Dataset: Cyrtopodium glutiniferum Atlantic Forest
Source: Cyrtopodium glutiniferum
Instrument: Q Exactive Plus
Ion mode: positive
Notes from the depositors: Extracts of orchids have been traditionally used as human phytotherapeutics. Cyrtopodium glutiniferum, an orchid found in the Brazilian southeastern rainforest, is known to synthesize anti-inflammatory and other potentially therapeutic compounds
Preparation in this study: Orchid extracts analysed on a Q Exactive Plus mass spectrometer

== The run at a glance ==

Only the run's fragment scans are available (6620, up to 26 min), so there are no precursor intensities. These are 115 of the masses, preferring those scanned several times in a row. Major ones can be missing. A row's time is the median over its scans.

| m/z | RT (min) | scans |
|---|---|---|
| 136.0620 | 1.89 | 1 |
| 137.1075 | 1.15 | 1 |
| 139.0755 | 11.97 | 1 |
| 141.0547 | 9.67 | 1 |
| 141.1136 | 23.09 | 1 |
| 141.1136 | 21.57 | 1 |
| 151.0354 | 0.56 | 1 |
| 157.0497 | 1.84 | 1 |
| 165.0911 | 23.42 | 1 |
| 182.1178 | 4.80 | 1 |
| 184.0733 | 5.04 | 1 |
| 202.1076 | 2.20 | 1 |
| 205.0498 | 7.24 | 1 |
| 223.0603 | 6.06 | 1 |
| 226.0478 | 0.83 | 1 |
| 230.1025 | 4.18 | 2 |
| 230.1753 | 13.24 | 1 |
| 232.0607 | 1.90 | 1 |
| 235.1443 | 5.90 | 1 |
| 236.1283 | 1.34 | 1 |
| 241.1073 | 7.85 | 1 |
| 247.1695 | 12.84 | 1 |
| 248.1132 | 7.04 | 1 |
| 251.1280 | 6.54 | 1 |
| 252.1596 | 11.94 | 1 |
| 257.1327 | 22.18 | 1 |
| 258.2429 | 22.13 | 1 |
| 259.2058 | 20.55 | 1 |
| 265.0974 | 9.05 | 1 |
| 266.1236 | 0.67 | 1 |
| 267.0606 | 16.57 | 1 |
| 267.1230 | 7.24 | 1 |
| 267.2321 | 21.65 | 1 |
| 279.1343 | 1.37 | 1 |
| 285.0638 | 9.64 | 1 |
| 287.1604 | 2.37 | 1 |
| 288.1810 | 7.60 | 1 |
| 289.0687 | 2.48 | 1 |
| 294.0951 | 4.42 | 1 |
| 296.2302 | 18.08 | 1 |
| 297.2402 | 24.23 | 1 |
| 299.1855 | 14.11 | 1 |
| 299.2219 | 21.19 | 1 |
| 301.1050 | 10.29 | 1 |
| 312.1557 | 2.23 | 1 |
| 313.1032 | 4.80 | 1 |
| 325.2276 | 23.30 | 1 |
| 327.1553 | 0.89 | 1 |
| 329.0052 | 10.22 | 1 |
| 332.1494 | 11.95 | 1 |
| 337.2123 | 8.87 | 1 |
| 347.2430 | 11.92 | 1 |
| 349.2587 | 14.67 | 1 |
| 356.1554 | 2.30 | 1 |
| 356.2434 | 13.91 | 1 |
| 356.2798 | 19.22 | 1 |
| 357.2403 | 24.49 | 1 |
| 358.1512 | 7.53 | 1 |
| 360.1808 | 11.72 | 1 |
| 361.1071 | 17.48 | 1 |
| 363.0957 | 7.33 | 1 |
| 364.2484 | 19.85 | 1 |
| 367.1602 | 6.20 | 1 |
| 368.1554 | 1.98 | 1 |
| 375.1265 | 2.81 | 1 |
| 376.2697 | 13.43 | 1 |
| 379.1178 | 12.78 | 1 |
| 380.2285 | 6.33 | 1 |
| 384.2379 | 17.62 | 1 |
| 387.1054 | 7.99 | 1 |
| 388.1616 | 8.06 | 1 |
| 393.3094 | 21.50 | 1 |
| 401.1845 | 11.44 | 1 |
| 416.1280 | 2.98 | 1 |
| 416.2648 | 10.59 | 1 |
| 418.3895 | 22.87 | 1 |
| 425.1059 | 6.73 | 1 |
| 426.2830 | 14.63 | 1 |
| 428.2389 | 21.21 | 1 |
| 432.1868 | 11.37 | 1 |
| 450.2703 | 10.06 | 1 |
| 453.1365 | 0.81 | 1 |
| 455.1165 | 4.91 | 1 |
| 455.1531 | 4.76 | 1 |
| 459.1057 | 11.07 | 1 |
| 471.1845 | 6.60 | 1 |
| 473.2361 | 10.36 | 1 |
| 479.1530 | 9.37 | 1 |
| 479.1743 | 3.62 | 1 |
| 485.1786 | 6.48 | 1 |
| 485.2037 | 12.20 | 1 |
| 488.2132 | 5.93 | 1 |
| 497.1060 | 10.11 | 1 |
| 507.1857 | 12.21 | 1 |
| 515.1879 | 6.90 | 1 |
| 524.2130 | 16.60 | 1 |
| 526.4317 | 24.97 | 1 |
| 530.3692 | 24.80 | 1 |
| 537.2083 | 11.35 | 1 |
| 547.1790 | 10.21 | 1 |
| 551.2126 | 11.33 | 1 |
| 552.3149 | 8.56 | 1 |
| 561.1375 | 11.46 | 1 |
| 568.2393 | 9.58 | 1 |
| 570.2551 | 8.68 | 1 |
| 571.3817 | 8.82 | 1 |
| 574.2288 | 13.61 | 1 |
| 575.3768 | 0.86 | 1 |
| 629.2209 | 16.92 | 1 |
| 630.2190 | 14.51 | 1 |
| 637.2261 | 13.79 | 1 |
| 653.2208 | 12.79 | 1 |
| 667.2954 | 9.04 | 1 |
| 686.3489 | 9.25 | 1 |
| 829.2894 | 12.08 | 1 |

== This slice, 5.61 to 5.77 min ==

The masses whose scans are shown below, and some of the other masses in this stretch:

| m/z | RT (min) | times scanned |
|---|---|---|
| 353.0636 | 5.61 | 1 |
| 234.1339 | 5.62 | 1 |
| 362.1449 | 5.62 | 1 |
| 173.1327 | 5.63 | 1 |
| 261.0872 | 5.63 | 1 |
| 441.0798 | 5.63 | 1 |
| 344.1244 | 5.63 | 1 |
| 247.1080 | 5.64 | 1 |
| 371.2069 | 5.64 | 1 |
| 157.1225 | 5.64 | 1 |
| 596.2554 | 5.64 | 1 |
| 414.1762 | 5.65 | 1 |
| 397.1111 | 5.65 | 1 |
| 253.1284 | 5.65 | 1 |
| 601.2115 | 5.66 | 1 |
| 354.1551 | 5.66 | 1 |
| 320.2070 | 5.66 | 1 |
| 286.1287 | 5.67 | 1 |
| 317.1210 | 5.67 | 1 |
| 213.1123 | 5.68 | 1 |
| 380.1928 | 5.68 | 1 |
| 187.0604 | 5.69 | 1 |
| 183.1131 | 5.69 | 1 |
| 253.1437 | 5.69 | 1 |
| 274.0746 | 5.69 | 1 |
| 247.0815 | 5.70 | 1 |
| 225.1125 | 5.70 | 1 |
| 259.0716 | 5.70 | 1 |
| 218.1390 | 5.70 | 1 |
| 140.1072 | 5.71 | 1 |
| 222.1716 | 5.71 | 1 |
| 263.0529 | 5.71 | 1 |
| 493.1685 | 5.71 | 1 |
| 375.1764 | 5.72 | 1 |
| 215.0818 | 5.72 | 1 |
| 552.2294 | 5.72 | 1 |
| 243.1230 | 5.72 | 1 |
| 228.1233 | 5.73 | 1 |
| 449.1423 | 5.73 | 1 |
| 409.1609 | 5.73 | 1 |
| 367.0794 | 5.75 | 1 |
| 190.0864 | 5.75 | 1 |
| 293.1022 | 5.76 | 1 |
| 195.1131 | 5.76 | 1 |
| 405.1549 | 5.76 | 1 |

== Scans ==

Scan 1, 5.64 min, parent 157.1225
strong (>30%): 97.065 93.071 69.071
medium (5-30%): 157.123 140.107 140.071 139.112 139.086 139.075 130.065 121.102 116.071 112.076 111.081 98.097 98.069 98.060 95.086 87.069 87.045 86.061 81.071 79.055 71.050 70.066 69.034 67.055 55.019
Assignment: Losses from the precursor: H2O to 139.112, 2 H2O to 121.102, C2H6O to 111.081. Low-mass fragments fit 139.112 C9H15O+, 112.076 C6H10NO+, 111.081 C7H11O+, 98.097 C6H12N+, 98.060 C5H8NO+, 97.065 C6H9O+, 95.086 C7H11+, 87.045 C4H7O2+, 86.061 C4H8NO+, 81.071 C6H9+, 69.034 C4H5O+. No confident formula. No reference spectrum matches.

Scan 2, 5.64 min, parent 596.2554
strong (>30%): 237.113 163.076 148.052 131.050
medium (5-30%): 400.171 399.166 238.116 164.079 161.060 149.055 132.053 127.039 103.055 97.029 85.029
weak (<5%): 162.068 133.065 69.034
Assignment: C25H42NO15+; most likely C25H38O15 as [M+NH4]+. No structure assigned.
Peaks: m/z 69.034 C4H5O+; m/z 85.029 C4H5O2+; m/z 97.029 C5H5O2+; m/z 103.055 C8H7+; m/z 127.039 C6H7O3+; m/z 131.050 C9H7O+; m/z 133.065 C9H9O+; m/z 148.052 C9H8O2+•; m/z 161.060 C10H9O2+; m/z 163.076 C10H11O2+; m/z 237.113 C13H17O4+; m/z 399.166 C19H27O9+

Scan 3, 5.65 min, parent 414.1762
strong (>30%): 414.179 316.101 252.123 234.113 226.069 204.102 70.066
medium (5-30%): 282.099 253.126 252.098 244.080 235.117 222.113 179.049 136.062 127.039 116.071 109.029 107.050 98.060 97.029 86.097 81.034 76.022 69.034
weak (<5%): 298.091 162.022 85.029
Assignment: Losses from the precursor: C6H10O5 to 252.123, C6H12O6 to 234.113. Low-mass fragments fit 136.062 C5H6N5+, 127.039 C6H7O3+, 116.071 C5H10NO2+, 109.029 C6H5O2+, 107.050 C7H7O+, 98.060 C5H8NO+, 97.029 C5H5O2+, 86.097 C5H12N+, 85.029 C4H5O2+, 81.034 C5H5O+, 69.034 C4H5O+. No confident formula. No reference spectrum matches.

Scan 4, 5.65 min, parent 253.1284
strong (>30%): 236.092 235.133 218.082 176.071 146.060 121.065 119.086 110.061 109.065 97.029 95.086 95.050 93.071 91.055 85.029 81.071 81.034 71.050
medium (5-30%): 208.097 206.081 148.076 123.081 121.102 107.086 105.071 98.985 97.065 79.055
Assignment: Ion formula probably C10H21O7+. This spectrum alone may not be enough to confirm it.

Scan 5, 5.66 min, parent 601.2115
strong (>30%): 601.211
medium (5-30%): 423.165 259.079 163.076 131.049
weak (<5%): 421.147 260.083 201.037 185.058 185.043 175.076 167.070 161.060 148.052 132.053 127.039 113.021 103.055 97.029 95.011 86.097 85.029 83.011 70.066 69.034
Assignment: Elutes with scan 2, and the two masses fit one molecule, C25H38O15, as [M+NH4]+ there and [M+Na]+ here. From this scan alone: Low-mass fragments fit 103.055 C8H7+, 97.029 C5H5O2+, 86.097 C5H12N+, 85.029 C4H5O2+, 70.066 C4H8N+, 69.034 C4H5O+. Commonly read as 70.066 (proline immonium), though other structures fit. No confident formula. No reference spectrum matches.

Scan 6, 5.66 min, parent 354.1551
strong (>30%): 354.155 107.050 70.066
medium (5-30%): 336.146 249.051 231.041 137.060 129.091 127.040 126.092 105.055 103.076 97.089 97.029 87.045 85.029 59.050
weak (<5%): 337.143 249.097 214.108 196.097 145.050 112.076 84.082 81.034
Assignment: Ion formula probably C17H24NO7+.
Peaks: m/z 59.050 C3H7O+; m/z 70.066 C4H8N+; m/z 81.034 C5H5O+; m/z 84.082 C5H10N+; m/z 85.029 C4H5O2+; m/z 87.045 C4H7O2+; m/z 97.029 C5H5O2+; m/z 103.076 C5H11O2+; m/z 105.055 C4H9O3+; m/z 107.050 C7H7O+; m/z 112.076 C6H10NO+; m/z 126.092 C7H12NO+; m/z 127.040 C6H7O3+; m/z 129.091 C7H13O2+; m/z 137.060 C8H9O2+; m/z 145.050 C6H9O4+; m/z 196.097 C10H14NO3+; m/z 214.108 C10H16NO4+; m/z 336.146 C17H22NO6+ loss of H2O; m/z 354.155 C17H24NO7+ precursor

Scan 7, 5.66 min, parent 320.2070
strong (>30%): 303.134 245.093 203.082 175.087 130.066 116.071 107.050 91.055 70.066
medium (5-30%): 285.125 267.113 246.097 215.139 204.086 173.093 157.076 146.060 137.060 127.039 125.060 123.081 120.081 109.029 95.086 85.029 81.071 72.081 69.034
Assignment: Low-mass fragments fit 157.076 C10H9N2+, 120.081 C8H10N+, 116.071 C5H10NO2+, 109.029 C6H5O2+, 107.050 C7H7O+, 95.086 C7H11+, 91.055 C7H7+, 85.029 C4H5O2+, 81.071 C6H9+, 72.081 C4H10N+, 69.034 C4H5O+. Commonly read as 91.055 (benzyl or tropylium), though other structures fit. No confident formula. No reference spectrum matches.

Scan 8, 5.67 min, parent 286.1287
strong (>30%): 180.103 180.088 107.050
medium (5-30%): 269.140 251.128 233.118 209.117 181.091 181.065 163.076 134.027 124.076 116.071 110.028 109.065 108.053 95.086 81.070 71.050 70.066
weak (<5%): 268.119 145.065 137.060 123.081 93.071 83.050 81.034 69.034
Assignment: C13H20NO6+; most likely C13H19NO6 as [M+H]+. No structure assigned.
Peaks: m/z 69.034 C4H5O+; m/z 70.066 C4H8N+; m/z 71.050 C4H7O+; m/z 81.034 C5H5O+; m/z 81.070 C6H9+; m/z 83.050 C5H7O+; m/z 93.071 C7H9+; m/z 95.086 C7H11+; m/z 107.050 C7H7O+; m/z 109.065 C7H9O+; m/z 116.071 C5H10NO2+; m/z 123.081 C8H11O+; m/z 124.076 C7H10NO+; m/z 137.060 C8H9O2+; m/z 145.065 C10H9O+; m/z 163.076 C10H11O2+; m/z 180.088 C6H14NO5+; m/z 180.103 C10H14NO2+; m/z 209.117 C12H17O3+ loss of CH3NO3; m/z 268.119 C13H18NO5+ loss of H2O

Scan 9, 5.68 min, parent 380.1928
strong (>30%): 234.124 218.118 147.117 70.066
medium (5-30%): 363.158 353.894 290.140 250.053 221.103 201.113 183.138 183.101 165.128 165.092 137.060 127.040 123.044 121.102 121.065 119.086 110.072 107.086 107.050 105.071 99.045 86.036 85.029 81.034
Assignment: Low-mass fragments fit 165.128 C11H17O+, 147.117 C11H15+, 127.040 C6H7O3+, 123.044 C7H7O2+, 121.102 C9H13+, 121.065 C8H9O+, 119.086 C9H11+, 110.072 C5H8N3+, 107.086 C8H11+, 107.050 C7H7O+, 105.071 C8H9+, 99.045 C5H7O2+, 85.029 C4H5O2+, 81.034 C5H5O+. Commonly read as 110.072 (histidine immonium), though other structures fit. No confident formula. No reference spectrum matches.

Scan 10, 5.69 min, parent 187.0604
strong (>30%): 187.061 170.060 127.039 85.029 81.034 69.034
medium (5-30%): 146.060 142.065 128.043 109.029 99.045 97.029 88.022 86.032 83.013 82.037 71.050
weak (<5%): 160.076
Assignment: Ion formula C8H11O5+; adduct and structure open.
Ranked candidates: 0.15 CC(=O)OC1C2OCC(O2)C(O)C1O as [M+H-H2O]+; 0.12 CC(=O)OC1C(O)C2COC(O2)C1O as [M+H-H2O]+; 0.03 CC(=O)OC1C2OCC(O2)C2OC21 as [M+H]+; 0.70 none of these
Peaks: m/z 69.034 C4H5O+; m/z 71.050 C4H7O+; m/z 81.034 C5H5O+; m/z 83.013 C4H3O2+; m/z 85.029 C4H5O2+; m/z 97.029 C5H5O2+ loss of C3H6O3; m/z 99.045 C5H7O2+ loss of C3H4O3; m/z 109.029 C6H5O2+ loss of C2H6O3; m/z 127.039 C6H7O3+ loss of C2H4O2; m/z 187.061 C8H11O5+ precursor

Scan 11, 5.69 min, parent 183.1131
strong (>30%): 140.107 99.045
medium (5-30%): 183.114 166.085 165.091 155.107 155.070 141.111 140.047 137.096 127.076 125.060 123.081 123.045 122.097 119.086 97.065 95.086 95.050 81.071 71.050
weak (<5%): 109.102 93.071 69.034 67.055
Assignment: Ion formula C9H15N2O2+; adduct and structure open.
Peaks: m/z 67.055 C5H7+; m/z 69.034 C4H5O+; m/z 71.050 C4H7O+; m/z 81.071 C6H9+; m/z 93.071 C7H9+ loss of C2H6N2O2; m/z 95.050 C6H7O+ loss of C3H8N2O; m/z 95.086 C7H11+ loss of C2H4N2O2; m/z 97.065 C6H9O+ loss of C3H6N2O; m/z 99.045 C5H7O2+ loss of C4H8N2; m/z 109.102 C8H13+ loss of CH2N2O2; m/z 122.097 C8H12N+ loss of CH3NO2; m/z 123.045 C7H7O2+ loss of C2H8N2; m/z 123.081 C8H11O+ loss of CH4N2O; m/z 125.060 C7H9O2+ loss of C2H6N2; m/z 127.076 C7H11O2+ loss of C2H4N2; m/z 140.107 C8H14NO+ loss of HNCO; m/z 183.114 C9H15N2O2+ precursor

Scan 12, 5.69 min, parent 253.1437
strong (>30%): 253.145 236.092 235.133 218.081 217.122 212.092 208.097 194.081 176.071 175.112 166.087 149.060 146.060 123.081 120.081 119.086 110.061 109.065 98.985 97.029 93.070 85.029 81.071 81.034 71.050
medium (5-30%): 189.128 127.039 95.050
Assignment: Losses from the precursor: 2 H2O to 217.122, CH2O2 + H2O to 189.128. Low-mass fragments fit 127.039 C6H7O3+, 123.081 C8H11O+, 120.081 C8H10N+, 119.086 C9H11+, 109.065 C7H9O+, 97.029 C5H5O2+, 95.050 C6H7O+, 93.070 C7H9+, 85.029 C4H5O2+, 81.071 C6H9+, 81.034 C5H5O+. Commonly read as 120.081 (phenylalanine immonium), though other structures fit. No confident formula. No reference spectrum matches.

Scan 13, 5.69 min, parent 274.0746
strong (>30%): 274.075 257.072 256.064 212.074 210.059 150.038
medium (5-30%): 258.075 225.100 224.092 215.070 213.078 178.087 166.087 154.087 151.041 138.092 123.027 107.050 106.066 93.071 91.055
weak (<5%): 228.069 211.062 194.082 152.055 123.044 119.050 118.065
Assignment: Ion formula probably C11H16NO5S+. This ion alone may not settle the call.
Peaks: m/z 91.055 C7H7+; m/z 93.071 C7H9+; m/z 106.066 C7H8N+; m/z 107.050 C7H7O+; m/z 118.065 C8H8N+; m/z 119.050 C8H7O+; m/z 123.027 C7H7S+; m/z 123.044 C7H7O2+; m/z 138.092 C8H12NO+; m/z 150.038 C8H8NS+; m/z 154.087 C8H12NO2+; m/z 166.087 C9H12NO2+; m/z 178.087 C10H12NO2+ loss of CH4O3S; m/z 194.082 C10H12NO3+ loss of CH4O2S; m/z 210.059 C10H12NO2S+ loss of CH2O2 + H2O; m/z 212.074 C10H14NO2S+ loss of CH2O3; m/z 224.092 C11H14NO4+ loss of H2OS; m/z 225.100 C11H15NO4+•; m/z 256.064 C11H14NO4S+ loss of H2O; m/z 274.075 C11H16NO5S+ precursor

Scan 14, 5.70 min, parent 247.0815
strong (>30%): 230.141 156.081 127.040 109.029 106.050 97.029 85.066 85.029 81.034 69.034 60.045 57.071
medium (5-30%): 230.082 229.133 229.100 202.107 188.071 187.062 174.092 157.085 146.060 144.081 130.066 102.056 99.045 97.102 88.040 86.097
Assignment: Losses from the precursor: C2H4O2 to 187.062, C6H10O5 to 85.029. Low-mass fragments fit 146.060 C9H8NO+, 127.040 C6H7O3+, 109.029 C6H5O2+, 106.050 C3H8NO3+, 102.056 C4H8NO2+, 99.045 C5H7O2+, 97.029 C5H5O2+, 88.040 C3H6NO2+, 85.066 C5H9O+, 85.029 C4H5O2+, 81.034 C5H5O+. No confident formula. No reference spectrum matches.

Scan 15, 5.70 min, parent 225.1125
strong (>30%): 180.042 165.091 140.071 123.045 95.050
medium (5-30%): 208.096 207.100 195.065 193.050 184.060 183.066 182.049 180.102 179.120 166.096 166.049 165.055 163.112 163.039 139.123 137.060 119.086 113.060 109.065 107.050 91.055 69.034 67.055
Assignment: Ion formula C12H17O4+; adduct and structure open.
Peaks: m/z 67.055 C5H7+; m/z 69.034 C4H5O+; m/z 91.055 C7H7+; m/z 95.050 C6H7O+; m/z 107.050 C7H7O+; m/z 109.065 C7H9O+; m/z 113.060 C6H9O2+; m/z 119.086 C9H11+; m/z 123.045 C7H7O2+; m/z 137.060 C8H9O2+ loss of C4H8O2; m/z 163.039 C9H7O3+; m/z 163.112 C11H15O+ loss of CH2O3; m/z 165.055 C9H9O3+ loss of C3H8O; m/z 165.091 C10H13O2+ loss of C2H4O2; m/z 183.066 C9H11O4+ loss of C3H6; m/z 195.065 C10H11O4+ loss of C2H6

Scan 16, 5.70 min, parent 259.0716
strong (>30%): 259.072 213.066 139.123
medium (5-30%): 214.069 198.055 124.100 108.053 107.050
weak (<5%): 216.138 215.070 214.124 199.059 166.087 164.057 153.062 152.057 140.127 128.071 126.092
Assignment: Ion formula probably C13H11N2O4+.

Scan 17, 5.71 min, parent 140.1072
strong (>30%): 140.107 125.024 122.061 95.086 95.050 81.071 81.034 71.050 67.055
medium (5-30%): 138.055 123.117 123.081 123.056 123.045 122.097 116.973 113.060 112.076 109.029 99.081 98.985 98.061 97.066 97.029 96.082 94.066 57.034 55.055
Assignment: Ion formula C8H14NO+; adduct and structure open.
Peaks: m/z 55.055 C4H7+ loss of C4H7NO; m/z 57.034 C3H5O+ loss of C5H9N; m/z 67.055 C5H7+ loss of C3H7NO; m/z 71.050 C4H7O+ loss of C4H7N; m/z 81.034 C5H5O+ loss of C3H9N; m/z 81.071 C6H9+ loss of C2H5NO; m/z 94.066 C6H8N+ loss of C2H6O; m/z 95.050 C6H7O+ loss of C2H7N; m/z 95.086 C7H11+ loss of CH3NO; m/z 96.082 C6H10N+ loss of C2H4O; m/z 97.066 C6H9O+ loss of C2H5N; m/z 98.061 C5H8NO+ loss of C3H6; m/z 99.081 C6H11O+ loss of C2H3N; m/z 112.076 C6H10NO+ loss of C2H4; m/z 122.097 C8H12N+ loss of H2O; m/z 123.081 C8H11O+ loss of NH3; m/z 140.107 C8H14NO+ precursor

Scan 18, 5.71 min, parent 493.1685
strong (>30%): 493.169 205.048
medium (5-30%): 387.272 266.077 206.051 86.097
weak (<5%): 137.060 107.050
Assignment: C22H30NaO11+; most likely C22H30O11 as [M+Na]+. No structure assigned.
Ranked candidates for C22H30O11 [M+Na]+: 0.18 COc1cc(C(O)C(CO)Oc2c(OC)cc(C(O)C(O)CO)cc2OC)cc(OC)c1O (in silico); 0.82 none of these
Peaks: m/z 107.050 C7H7O+; m/z 137.060 C8H9O2+; m/z 205.048 C9H10NaO4+; m/z 493.169 C22H30NaO11+ precursor

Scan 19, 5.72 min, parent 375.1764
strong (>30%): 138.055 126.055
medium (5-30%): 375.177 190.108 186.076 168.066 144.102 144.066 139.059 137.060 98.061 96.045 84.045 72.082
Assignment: Ion formula probably C16H27N2O8+.
Peaks: m/z 72.082 C4H10N+; m/z 84.045 C4H6NO+; m/z 96.045 C5H6NO+; m/z 98.061 C5H8NO+; m/z 126.055 C6H8NO2+; m/z 137.060 C8H9O2+; m/z 138.055 C7H8NO2+; m/z 144.066 C6H10NO3+; m/z 144.102 C7H14NO2+; m/z 168.066 C8H10NO3+; m/z 186.076 C8H12NO4+; m/z 190.108 C8H16NO4+; m/z 375.177 C16H27N2O8+ precursor

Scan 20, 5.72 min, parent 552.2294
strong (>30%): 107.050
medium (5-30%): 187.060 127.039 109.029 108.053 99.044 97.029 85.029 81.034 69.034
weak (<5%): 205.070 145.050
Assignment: Low-mass fragments fit 127.039 C6H7O3+, 109.029 C6H5O2+, 107.050 C7H7O+, 99.044 C5H7O2+, 97.029 C5H5O2+, 85.029 C4H5O2+, 81.034 C5H5O+. No confident formula. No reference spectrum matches.

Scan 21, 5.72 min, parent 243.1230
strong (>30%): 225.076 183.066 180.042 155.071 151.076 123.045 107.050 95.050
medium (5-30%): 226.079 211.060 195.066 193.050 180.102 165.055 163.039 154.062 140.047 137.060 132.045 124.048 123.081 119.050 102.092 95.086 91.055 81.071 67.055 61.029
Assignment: C12H19O5+; most likely C12H18O5 as [M+H]+. No structure assigned.
Peaks: m/z 61.029 C2H5O2+; m/z 67.055 C5H7+; m/z 81.071 C6H9+; m/z 91.055 C7H7+; m/z 95.050 C6H7O+; m/z 95.086 C7H11+; m/z 107.050 C7H7O+; m/z 119.050 C8H7O+; m/z 123.045 C7H7O2+; m/z 123.081 C8H11O+; m/z 137.060 C8H9O2+; m/z 140.047 C7H8O3+•; m/z 151.076 C9H11O2+ loss of C3H8O3; m/z 154.062 C8H10O3+•; m/z 155.071 C8H11O3+ loss of C4H8O2; m/z 163.039 C9H7O3+; m/z 165.055 C9H9O3+; m/z 183.066 C9H11O4+ loss of C3H8O; m/z 195.066 C10H11O4+

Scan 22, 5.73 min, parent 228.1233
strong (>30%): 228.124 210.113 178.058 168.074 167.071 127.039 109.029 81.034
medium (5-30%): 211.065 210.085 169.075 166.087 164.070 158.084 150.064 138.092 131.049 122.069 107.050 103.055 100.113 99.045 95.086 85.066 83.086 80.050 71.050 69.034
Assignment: Ion formula probably C11H18NO4+.
Peaks: m/z 69.034 C4H5O+; m/z 71.050 C4H7O+; m/z 80.050 C5H6N+; m/z 81.034 C5H5O+; m/z 83.086 C6H11+; m/z 85.066 C5H9O+; m/z 95.086 C7H11+; m/z 99.045 C5H7O2+; m/z 100.113 C6H14N+; m/z 103.055 C8H7+; m/z 107.050 C7H7O+; m/z 109.029 C6H5O2+; m/z 127.039 C6H7O3+; m/z 131.049 C9H7O+; m/z 138.092 C8H12NO+ loss of C3H6O3; m/z 164.070 C9H10NO2+; m/z 166.087 C9H12NO2+ loss of C2H6O2; m/z 167.071 C9H11O3+ loss of C2H7NO; m/z 210.113 C11H16NO3+ loss of H2O; m/z 228.124 C11H18NO4+ precursor

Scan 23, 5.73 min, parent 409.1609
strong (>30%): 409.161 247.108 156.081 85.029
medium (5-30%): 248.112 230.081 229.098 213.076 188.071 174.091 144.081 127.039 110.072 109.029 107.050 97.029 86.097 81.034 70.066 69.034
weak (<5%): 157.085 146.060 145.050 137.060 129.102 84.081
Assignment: C19H25N2O8+; most likely C19H24N2O8 as [M+H]+. No structure assigned.
Peaks: m/z 69.034 C4H5O+; m/z 70.066 C4H8N+; m/z 81.034 C5H5O+; m/z 84.081 C5H10N+; m/z 85.029 C4H5O2+; m/z 86.097 C5H12N+; m/z 97.029 C5H5O2+; m/z 107.050 C7H7O+; m/z 109.029 C6H5O2+; m/z 127.039 C6H7O3+; m/z 129.102 C6H13N2O+; m/z 137.060 C8H9O2+; m/z 144.081 C10H10N+; m/z 145.050 C6H9O4+; m/z 146.060 C9H8NO+; m/z 156.081 C11H10N+; m/z 174.091 C11H12NO+; m/z 188.071 C11H10NO2+; m/z 213.076 C10H13O5+; m/z 229.098 C13H13N2O2+; m/z 230.081 C13H12NO3+; m/z 247.108 C13H15N2O3+; m/z 409.161 C19H25N2O8+ precursor

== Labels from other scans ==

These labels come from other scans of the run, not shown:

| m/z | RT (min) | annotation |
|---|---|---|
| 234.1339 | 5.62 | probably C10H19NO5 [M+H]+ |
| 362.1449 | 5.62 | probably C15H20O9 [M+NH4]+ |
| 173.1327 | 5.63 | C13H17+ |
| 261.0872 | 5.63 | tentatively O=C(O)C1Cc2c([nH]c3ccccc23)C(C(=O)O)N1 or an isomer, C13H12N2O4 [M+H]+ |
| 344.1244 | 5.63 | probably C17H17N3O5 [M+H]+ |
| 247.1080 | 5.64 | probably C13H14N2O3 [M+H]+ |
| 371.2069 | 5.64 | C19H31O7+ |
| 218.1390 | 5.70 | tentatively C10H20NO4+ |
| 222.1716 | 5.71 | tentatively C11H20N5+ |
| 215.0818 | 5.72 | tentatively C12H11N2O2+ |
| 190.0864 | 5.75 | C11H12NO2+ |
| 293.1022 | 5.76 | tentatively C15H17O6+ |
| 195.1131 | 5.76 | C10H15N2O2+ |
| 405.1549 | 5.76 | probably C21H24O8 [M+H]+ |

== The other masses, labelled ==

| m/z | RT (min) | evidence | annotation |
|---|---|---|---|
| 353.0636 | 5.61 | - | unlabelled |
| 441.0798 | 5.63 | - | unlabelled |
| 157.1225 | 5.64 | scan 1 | unlabelled |
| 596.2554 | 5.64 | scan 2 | probably C25H38O15 [M+NH4]+ |
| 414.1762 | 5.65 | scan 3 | unlabelled |
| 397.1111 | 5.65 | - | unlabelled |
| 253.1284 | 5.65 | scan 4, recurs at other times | tentatively C10H21O7+ (perhaps background, or a peak's tail) |
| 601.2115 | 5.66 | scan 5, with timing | probably [M+Na]+ of the molecule that gives 596.2554 (C25H38O15) |
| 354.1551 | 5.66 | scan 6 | tentatively C17H24NO7+ |
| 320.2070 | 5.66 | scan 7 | unlabelled |
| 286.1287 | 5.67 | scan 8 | probably C13H19NO6 [M+H]+ |
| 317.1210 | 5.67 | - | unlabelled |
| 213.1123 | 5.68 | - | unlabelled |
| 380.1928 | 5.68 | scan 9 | unlabelled |
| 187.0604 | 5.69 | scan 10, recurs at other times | C8H11O5+ (perhaps background, or a peak's tail) |
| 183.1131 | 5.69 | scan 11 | C9H15N2O2+ |
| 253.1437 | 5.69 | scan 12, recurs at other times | unlabelled (perhaps background, or a peak's tail) |
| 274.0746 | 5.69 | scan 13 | tentatively C11H16NO5S+ |
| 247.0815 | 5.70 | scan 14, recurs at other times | unlabelled (perhaps background, or a peak's tail) |
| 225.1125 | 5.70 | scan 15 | C12H17O4+ |
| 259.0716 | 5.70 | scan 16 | tentatively C13H11N2O4+ |
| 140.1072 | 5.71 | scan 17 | C8H14NO+ |
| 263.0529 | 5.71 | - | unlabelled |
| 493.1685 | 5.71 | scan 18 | probably C22H30O11 [M+Na]+ |
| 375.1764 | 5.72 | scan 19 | tentatively C16H27N2O8+ |
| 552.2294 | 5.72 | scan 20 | unlabelled |
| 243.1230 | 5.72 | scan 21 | probably C12H18O5 [M+H]+ |
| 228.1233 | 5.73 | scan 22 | tentatively C11H18NO4+ |
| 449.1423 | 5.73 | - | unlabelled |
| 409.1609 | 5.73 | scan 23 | probably C19H24N2O8 [M+H]+ |
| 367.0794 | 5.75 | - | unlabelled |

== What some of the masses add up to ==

- At 5.64 min, 2 masses probably come from one molecule, C25H38O15: 596.2554 [M+NH4]+ and 601.2115 [M+Na]+.